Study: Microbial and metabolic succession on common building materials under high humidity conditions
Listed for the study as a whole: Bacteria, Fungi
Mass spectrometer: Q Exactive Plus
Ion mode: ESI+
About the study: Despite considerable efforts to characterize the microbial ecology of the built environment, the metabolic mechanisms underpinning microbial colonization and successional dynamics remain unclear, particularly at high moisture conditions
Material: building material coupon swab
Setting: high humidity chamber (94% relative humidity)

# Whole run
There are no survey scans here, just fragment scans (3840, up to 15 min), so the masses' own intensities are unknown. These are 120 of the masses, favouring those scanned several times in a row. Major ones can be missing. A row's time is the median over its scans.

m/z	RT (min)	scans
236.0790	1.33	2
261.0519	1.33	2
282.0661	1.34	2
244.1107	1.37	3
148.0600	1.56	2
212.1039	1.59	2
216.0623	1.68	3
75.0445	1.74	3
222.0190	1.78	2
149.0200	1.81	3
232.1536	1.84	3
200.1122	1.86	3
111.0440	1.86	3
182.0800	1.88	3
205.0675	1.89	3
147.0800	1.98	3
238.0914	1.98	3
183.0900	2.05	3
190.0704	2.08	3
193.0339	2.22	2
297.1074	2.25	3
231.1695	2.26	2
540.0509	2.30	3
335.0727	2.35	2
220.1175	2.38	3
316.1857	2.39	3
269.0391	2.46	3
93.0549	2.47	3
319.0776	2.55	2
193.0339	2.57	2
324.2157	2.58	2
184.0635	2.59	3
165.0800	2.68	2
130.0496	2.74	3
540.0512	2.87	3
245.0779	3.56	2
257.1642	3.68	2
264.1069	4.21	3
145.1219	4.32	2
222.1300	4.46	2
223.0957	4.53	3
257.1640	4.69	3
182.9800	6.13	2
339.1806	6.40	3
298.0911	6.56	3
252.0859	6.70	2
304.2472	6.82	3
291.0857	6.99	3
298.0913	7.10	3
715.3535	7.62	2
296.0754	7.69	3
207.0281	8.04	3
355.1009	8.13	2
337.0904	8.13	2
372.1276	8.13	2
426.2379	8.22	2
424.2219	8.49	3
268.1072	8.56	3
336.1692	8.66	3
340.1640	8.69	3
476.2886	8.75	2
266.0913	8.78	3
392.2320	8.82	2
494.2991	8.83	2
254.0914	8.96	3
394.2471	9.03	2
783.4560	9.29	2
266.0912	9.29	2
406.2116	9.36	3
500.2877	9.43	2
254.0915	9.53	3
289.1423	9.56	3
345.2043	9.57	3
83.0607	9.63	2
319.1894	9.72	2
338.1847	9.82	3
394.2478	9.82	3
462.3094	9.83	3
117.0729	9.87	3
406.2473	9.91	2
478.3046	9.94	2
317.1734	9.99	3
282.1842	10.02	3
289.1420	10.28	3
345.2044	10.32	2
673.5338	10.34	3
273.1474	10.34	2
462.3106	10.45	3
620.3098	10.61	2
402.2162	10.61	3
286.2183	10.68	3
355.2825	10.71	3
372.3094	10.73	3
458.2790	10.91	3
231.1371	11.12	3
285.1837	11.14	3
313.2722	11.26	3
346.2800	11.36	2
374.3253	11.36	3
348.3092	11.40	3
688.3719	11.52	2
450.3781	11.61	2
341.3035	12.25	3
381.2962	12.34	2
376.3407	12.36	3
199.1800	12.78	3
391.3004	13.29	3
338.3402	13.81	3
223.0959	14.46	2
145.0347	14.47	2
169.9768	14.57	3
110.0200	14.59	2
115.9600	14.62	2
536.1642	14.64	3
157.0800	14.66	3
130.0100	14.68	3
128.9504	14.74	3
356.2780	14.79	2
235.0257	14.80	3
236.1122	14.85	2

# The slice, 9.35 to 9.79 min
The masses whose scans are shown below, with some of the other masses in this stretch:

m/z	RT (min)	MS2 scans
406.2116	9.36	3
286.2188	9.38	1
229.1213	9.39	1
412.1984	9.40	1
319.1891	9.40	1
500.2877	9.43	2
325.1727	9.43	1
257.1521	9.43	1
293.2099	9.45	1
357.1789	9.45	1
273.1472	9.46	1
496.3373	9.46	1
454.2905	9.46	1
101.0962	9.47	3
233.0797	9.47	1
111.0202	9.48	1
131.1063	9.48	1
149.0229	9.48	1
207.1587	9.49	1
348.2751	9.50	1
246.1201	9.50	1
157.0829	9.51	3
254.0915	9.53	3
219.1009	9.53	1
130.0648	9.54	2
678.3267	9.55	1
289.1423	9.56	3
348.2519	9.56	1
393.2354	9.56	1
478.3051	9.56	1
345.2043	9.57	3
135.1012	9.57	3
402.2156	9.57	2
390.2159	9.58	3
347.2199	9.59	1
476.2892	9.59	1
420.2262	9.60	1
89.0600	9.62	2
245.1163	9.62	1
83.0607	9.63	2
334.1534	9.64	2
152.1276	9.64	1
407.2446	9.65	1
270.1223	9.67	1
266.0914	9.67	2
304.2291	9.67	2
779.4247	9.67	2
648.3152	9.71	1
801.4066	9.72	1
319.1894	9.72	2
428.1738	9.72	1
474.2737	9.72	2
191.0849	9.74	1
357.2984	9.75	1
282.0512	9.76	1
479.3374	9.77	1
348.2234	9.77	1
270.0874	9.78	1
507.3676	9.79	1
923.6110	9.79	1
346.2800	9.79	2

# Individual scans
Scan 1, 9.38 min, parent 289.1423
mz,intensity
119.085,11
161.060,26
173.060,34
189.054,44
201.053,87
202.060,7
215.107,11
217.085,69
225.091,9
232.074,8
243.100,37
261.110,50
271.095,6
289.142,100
The ion is C17H21O4+.
Assigned peaks:
- m/z 119.085 C9H11+
- m/z 161.060 C10H9O2+
- m/z 173.060 C11H9O2+
- m/z 189.054 C11H9O3+
- m/z 215.107 C14H15O2+ (loss of C3H6O2)
- m/z 217.085 C13H13O3+ (loss of C4H8O)
- m/z 225.091 C15H13O2+
- m/z 289.142 C17H21O4+ precursor

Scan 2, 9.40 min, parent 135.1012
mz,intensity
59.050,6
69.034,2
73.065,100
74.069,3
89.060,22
The ion is C6H15O3+.
Assigned peaks:
- m/z 59.050 C3H7O+ (loss of C3H8O2)
- m/z 73.065 C4H9O+ (loss of C2H6O2)
- m/z 89.060 C4H9O2+ (loss of C2H6O)

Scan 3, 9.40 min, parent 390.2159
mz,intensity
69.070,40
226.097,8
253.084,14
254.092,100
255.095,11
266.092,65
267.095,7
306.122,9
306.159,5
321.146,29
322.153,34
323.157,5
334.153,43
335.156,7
C24H28N3O2+; most likely C24H27N3O2 as [M+H]+. No structure assigned. Class: Indoles and derivatives.
Chance of each structure for C24H27N3O2 [M+H]+:
- C=CC(C)(C)c1[nH]c2c(CC=C(C)C)cccc2c1C=c1nc(O)c(=C)[nH]c1=O, p=0.12
- C=CC(C)(C)c1[nH]c2cc(CC=C(C)C)ccc2c1C=c1nc(O)c(=C)nc1O, p=0.10
- C=CC(C)(C)c1[nH]c2ccc(CC=C(C)C)cc2c1C=c1nc(O)c(=C)[nH]c1=O, p=0.07
- other, p=0.71
Assigned peaks:
- m/z 69.070 C5H9+
- m/z 226.097 C13H12N3O+
- m/z 253.084 C14H11N3O2+•
- m/z 254.092 C14H12N3O2+
- m/z 266.092 C15H12N3O2+
- m/z 306.159 C19H20N3O+ (loss of C5H8O)
- m/z 321.146 C19H19N3O2+•

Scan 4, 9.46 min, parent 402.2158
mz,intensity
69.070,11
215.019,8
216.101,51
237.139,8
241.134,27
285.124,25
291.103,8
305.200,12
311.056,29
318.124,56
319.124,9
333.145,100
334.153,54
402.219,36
Small ions: 69.070 C5H9+. No confident formula. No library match.

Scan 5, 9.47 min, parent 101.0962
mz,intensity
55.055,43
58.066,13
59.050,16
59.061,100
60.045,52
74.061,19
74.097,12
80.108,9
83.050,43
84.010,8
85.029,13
C6H13O+; most likely C6H12O as [M+H]+. No structure assigned. Much of the strong signal is not assigned to this ion.

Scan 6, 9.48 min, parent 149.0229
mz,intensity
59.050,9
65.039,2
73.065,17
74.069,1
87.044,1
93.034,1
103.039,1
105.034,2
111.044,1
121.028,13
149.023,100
The ion is C8H5O3+.

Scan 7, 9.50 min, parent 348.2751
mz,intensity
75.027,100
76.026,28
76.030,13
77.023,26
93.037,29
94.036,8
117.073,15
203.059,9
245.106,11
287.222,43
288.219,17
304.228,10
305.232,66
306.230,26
Neutral losses: C3H6 to 306.230. Small ions: 77.023 C2H5O3+. No confident formula. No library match.

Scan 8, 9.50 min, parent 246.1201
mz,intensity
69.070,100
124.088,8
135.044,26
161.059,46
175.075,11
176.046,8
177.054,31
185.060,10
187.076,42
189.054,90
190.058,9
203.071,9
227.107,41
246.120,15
Small ions: 69.070 C5H9+. No confident formula. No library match.

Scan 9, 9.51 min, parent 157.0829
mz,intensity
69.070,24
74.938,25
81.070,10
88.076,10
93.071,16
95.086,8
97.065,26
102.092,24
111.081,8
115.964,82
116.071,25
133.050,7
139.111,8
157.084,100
The ion is C6H14NaO3+. Another ion of the same compound would help confirm this. Much of the strong signal is not assigned to this ion.

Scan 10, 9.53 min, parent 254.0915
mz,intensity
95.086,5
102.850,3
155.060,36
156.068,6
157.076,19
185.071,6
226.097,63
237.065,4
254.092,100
The ion is C14H12N3O2+.
Assigned peaks:
- m/z 155.060 C10H7N2+ (loss of C4H5NO2)
- m/z 156.068 C10H8N2+•
- m/z 157.076 C10H9N2+ (loss of C4H3NO2)
- m/z 185.071 C11H9N2O+ (loss of C3H3NO)
- m/z 226.097 C13H12N3O+ (loss of CO)
- m/z 237.065 C14H9N2O2+ (loss of NH3)
- m/z 254.092 C14H12N3O2+ precursor

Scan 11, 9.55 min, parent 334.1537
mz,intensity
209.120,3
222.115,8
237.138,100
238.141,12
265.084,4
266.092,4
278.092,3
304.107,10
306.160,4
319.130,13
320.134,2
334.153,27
The ion is C20H20N3O2+. May be an in-source fragment.
Assigned peaks:
- m/z 237.138 C16H17N2+ (loss of C4H3NO2)
- m/z 266.092 C15H12N3O2+ (loss of C5H8)
- m/z 304.107 C18H14N3O2+ (loss of C2H6)
- m/z 319.130 C19H17N3O2+•
- m/z 334.153 C20H20N3O2+ precursor

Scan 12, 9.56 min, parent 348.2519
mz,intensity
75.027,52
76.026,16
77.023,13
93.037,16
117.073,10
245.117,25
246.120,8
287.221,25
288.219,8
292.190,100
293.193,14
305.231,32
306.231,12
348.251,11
The ion is C21H34NO3+. Much of the strong signal is not assigned to this ion.

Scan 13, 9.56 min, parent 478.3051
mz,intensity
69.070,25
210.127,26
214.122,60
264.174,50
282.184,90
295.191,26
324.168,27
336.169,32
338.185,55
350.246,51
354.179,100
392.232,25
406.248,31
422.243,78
[M+H]+ of C29H39N3O3; a weak lead is 29-hydroxyechinulin, C=CC(C)(C)c1[nH]c2c(CC=C(C)CO)cc(CC=C(C)C)cc2c1CC1NC(=O)C(C)NC1=O or something close to it.
Assigned peaks:
- m/z 69.070 C5H9+
- m/z 210.127 C15H16N+
- m/z 214.122 C14H16NO+
- m/z 264.174 C19H22N+
- m/z 282.184 C19H24NO+
- m/z 338.185 C20H24N3O2+
- m/z 354.179 C20H24N3O3+
- m/z 392.232 C24H30N3O2+ (loss of C5H10O)
- m/z 406.248 C25H32N3O2+ (loss of C4H8O)
- m/z 422.243 C25H32N3O3+ (loss of C4H8)

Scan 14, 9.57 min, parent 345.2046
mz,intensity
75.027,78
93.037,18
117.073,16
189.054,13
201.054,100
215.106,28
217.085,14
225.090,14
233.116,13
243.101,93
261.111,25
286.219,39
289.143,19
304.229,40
C21H29O4+; most likely C21H28O4 as [M+H]+. No structure assigned.
Assigned peaks:
- m/z 189.054 C11H9O3+
- m/z 201.054 C12H9O3+
- m/z 215.106 C14H15O2+
- m/z 217.085 C13H13O3+
- m/z 233.116 C14H17O3+
- m/z 243.101 C15H15O3+
- m/z 261.111 C15H17O4+ (loss of C6H12)
- m/z 289.143 C17H21O4+ (loss of C4H8)

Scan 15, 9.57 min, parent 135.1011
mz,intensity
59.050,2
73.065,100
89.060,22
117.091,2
[M+H]+ of C6H14O3, probably 2-(2-Ethoxyethoxy)ethanol, CCOCCOCCO. Class: Organooxygen compounds.
Chance of each structure for C6H14O3 [M+H]+:
- 2-(2-Ethoxyethoxy)ethanol, CCOCCOCCO, p=0.80
- other, p=0.20
Assigned peaks:
- m/z 73.065 C4H9O+ (*CCOCC)
- m/z 89.060 C4H9O2+ (loss of C2H6O)

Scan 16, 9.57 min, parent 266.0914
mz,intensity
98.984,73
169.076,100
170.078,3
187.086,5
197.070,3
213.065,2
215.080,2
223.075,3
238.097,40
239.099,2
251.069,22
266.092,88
The ion is C15H12N3O2+. May be an in-source fragment.
Assigned peaks:
- m/z 169.076 C11H9N2+ (loss of C4H3NO2)
- m/z 238.097 C14H12N3O+ (loss of CO)
- m/z 251.069 C14H9N3O2+•
- m/z 266.092 C15H12N3O2+ precursor

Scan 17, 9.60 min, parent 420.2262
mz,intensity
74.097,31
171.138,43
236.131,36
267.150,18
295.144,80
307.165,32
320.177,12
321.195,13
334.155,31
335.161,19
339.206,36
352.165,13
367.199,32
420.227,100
Neutral losses: C5H8 to 352.165. Small ions: 171.138 C10H19O2+, 74.097 C4H12N+. Ranked ion formulas (unconfirmed): C25H30N3O3+ 0.49. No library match.

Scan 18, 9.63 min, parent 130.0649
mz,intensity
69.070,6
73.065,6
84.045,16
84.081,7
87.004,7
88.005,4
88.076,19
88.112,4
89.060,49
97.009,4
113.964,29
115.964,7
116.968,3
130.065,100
Best ion formula, uncertain: C9H8N+. This spectrum alone may not be enough to confirm it.

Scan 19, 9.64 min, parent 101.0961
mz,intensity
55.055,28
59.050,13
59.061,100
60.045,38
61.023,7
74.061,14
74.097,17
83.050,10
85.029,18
Best ion formula, uncertain: C6H13O+. Much of the strong signal is not assigned to this ion.

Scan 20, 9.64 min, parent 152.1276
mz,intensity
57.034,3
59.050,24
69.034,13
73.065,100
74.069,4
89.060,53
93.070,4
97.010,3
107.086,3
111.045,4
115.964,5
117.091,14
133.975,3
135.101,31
[M+NH4]+ of C6H14O3, probably 2-(2-Ethoxyethoxy)ethanol, CCOCCOCCO. Class: Organooxygen compounds.
Chance of each structure for C6H14O3 [M+NH4]+:
- 2-(2-Ethoxyethoxy)ethanol, CCOCCOCCO, p=0.78
- other, p=0.22
Assigned peaks:
- m/z 59.050 C3H7O+
- m/z 69.034 C4H5O+
- m/z 73.065 C4H9O+ (*CCOCC)
- m/z 89.060 C4H9O2+
- m/z 117.091 C6H13O2+ (loss of H2O + NH3)
- m/z 135.101 C6H15O3+ (loss of NH3)

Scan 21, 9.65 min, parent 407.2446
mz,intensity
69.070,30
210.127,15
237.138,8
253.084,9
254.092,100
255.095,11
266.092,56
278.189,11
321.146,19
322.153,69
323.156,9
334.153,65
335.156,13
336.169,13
C24H31N4O2+; most likely C24H27N3O2 as [M+NH4]+. No structure assigned. Class: Indoles and derivatives.
Assigned peaks:
- m/z 69.070 C5H9+
- m/z 210.127 C15H16N+
- m/z 237.138 C16H17N2+
- m/z 254.092 C14H12N3O2+
- m/z 266.092 C15H12N3O2+
- m/z 278.189 C20H24N+
- m/z 321.146 C19H19N3O2+•
- m/z 336.169 C20H22N3O2+ (loss of C4H9N)

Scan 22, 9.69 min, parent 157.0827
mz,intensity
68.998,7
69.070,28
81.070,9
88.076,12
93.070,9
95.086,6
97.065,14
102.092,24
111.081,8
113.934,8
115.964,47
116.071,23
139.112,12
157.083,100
Best ion formula, uncertain: C6H14NaO3+. Another ion of the same compound would help confirm this.

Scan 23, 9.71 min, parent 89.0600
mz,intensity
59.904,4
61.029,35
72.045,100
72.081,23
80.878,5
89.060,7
Neutral losses: C2H4 to 61.029. Small ions: 61.029 C2H5O2+. No confident formula. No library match.

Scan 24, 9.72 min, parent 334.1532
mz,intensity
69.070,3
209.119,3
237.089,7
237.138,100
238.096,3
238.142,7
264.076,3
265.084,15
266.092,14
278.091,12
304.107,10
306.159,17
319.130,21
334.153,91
Neutral losses: CO to 306.159, C4H8 to 278.091, C5H8 to 266.092. Ranked ion formulas (unconfirmed): C20H20N3O2+ 0.22. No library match.

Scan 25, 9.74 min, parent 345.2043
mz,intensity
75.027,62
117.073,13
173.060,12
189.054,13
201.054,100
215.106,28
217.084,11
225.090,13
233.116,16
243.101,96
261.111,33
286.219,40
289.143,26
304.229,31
C21H29O4+; most likely C21H28O4 as [M+H]+. No structure assigned.
Assigned peaks:
- m/z 173.060 C11H9O2+
- m/z 189.054 C11H9O3+
- m/z 201.054 C12H9O3+
- m/z 215.106 C14H15O2+
- m/z 233.116 C14H17O3+
- m/z 243.101 C15H15O3+
- m/z 261.111 C15H17O4+ (loss of C6H12)
- m/z 289.143 C17H21O4+ (loss of C4H8)

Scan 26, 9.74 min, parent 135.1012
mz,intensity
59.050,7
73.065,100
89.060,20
[M+H]+ of C6H14O3, probably 2-(2-Ethoxyethoxy)ethanol, CCOCCOCCO.
Chance of each structure for C6H14O3 [M+H]+:
- 2-(2-Ethoxyethoxy)ethanol, CCOCCOCCO, p=0.80
- other, p=0.20
Assigned peaks:
- m/z 59.050 C3H7O+ (loss of C3H8O2)
- m/z 73.065 C4H9O+ (*CCOCC)
- m/z 89.060 C4H9O2+ (loss of C2H6O)

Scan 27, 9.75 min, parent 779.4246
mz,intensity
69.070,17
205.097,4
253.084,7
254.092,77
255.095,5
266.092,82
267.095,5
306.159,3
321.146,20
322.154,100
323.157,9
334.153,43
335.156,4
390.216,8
The ion is C48H55N6O4+.
Chance of each structure for C24H27N3O2 [2M+H]+:
- C=CC(C)(C)c1[nH]c2cc(CC=C(C)C)ccc2c1C=c1nc(O)c(=C)nc1O, p=0.21
- C=CC(C)(C)c1[nH]c2ccc(CC=C(C)C)cc2c1C=c1nc(O)c(=C)[nH]c1=O, p=0.07
- C=CC(C)(C)c1[nH]c2c(CC=C(C)C)cccc2c1C=c1nc(O)c(=C)[nH]c1=O, p=0.06
- other, p=0.66
Assigned peaks:
- m/z 69.070 C5H9+
- m/z 253.084 C12H9N6O+
- m/z 254.092 C14H12N3O2+
- m/z 266.092 C15H12N3O2+
- m/z 321.146 C17H17N6O+

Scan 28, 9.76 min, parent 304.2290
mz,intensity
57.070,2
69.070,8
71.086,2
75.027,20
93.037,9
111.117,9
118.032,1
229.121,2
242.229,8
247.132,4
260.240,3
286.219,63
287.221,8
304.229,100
Neutral losses: H2O to 286.219. Small ions: 111.117 C8H15+, 69.070 C5H9+. Ranked ion formulas (unconfirmed): C16H34NO2S+ 0.47. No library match.

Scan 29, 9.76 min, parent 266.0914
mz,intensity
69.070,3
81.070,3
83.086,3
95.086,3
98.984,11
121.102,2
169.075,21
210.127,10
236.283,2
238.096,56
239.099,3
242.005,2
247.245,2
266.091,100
C15H12N3O2+; most likely C15H11N3O2 as [M+H]+. No structure assigned. This scan alone may not settle the call.
Chance of each structure for C15H11N3O2 [M+H]+:
- Cc1cc(=O)c2c(ccc3[nH]c(-c4ccco4)nc32)[nH]1, p=0.11
- 7-amino-2-(2-aminophenyl)quinoline-5,8-dione, NC1=CC(=O)c2ccc(-c3ccccc3N)nc2C1=O, p=0.04
- other, p=0.85
Assigned peaks:
- m/z 169.075 C11H9N2+ (loss of C4H3NO2)
- m/z 238.096 C14H12N3O+ (loss of CO)
- m/z 266.091 C15H12N3O2+ precursor

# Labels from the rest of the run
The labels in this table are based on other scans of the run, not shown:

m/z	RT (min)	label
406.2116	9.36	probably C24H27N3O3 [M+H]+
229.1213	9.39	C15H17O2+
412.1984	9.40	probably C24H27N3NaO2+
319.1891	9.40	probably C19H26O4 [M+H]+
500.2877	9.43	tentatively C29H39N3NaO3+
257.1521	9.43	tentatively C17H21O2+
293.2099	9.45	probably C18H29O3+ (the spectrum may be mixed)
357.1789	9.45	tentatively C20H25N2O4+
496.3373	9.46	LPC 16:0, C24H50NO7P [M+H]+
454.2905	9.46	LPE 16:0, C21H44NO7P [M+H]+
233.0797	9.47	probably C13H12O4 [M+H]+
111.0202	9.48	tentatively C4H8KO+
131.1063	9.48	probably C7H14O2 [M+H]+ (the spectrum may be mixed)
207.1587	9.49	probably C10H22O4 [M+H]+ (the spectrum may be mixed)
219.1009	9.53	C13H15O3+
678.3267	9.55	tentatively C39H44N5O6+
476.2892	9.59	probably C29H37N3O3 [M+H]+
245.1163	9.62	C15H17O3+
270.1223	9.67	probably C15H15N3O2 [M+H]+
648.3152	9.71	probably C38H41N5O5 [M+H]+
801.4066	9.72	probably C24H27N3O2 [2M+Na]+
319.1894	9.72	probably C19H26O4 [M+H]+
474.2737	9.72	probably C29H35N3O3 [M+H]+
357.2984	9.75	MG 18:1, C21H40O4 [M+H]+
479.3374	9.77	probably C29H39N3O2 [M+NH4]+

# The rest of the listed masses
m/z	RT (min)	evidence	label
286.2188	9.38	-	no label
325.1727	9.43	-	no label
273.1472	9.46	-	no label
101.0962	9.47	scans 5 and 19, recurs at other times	probably C6H12O [M+H]+ (the spectrum may be mixed) (perhaps background, or a peak's tail)
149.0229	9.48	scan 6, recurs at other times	probably C8H5O3+ (perhaps background, or a peak's tail)
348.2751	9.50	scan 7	no label
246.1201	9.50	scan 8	no label
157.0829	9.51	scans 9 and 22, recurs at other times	probably C6H14NaO3+ (the spectrum may be mixed) (perhaps background, or a peak's tail)
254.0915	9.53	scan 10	C14H12N3O2+
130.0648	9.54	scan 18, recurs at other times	tentatively C9H8N+ (perhaps background, or a peak's tail)
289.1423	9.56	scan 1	C17H21O4+
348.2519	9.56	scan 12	probably C21H34NO3+ (the spectrum may be mixed)
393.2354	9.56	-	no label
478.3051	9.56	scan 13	tentatively 29-hydroxyechinulin or an isomer, C29H39N3O3 [M+H]+
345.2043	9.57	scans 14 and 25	probably C21H28O4 [M+H]+
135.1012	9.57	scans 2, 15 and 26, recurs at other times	likely 2-(2-Ethoxyethoxy)ethanol, C6H14O3 [M+H]+, usually a lab contaminant (perhaps background, or a peak's tail)
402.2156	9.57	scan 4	no label
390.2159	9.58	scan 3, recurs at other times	probably C24H27N3O2 [M+H]+ (perhaps background, or a peak's tail)
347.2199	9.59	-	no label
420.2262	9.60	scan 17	no label
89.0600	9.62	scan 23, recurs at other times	no label (perhaps background, or a peak's tail)
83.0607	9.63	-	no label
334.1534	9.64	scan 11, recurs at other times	probably C20H20N3O2+ (perhaps background, or a peak's tail)
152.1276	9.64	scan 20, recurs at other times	likely 2-(2-Ethoxyethoxy)ethanol, C6H14O3 [M+NH4]+, usually a lab contaminant (perhaps background, or a peak's tail)
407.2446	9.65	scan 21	probably C24H27N3O2 [M+NH4]+
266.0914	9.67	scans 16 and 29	probably C15H11N3O2 [M+H]+
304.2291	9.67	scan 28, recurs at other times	no label (perhaps background, or a peak's tail)
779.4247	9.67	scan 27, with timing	probably [2M+H]+ of the molecule that gives 801.4066 (C24H27N3O2)
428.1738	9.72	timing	probably [M+K]+ of the molecule that gives 407.2446 (C24H27N3O2)
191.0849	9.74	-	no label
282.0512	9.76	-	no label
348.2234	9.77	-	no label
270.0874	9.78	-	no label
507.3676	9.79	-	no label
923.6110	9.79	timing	probably [2M+H]+ of the molecule that gives 479.3374 (C29H39N3O2)
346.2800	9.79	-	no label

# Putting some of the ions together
- At 9.65 min, 2 masses probably come from one molecule, C24H27N3O2: 407.2446 [M+NH4]+ and 428.1738 [M+K]+.
- At 9.72 min, 2 masses probably come from one molecule, C24H27N3O2: 801.4066 [2M+Na]+ and 779.4247 [2M+H]+.
- At 9.77 min, 2 masses probably come from one molecule, C29H39N3O2: 479.3374 [M+NH4]+ and 923.6110 [2M+H]+.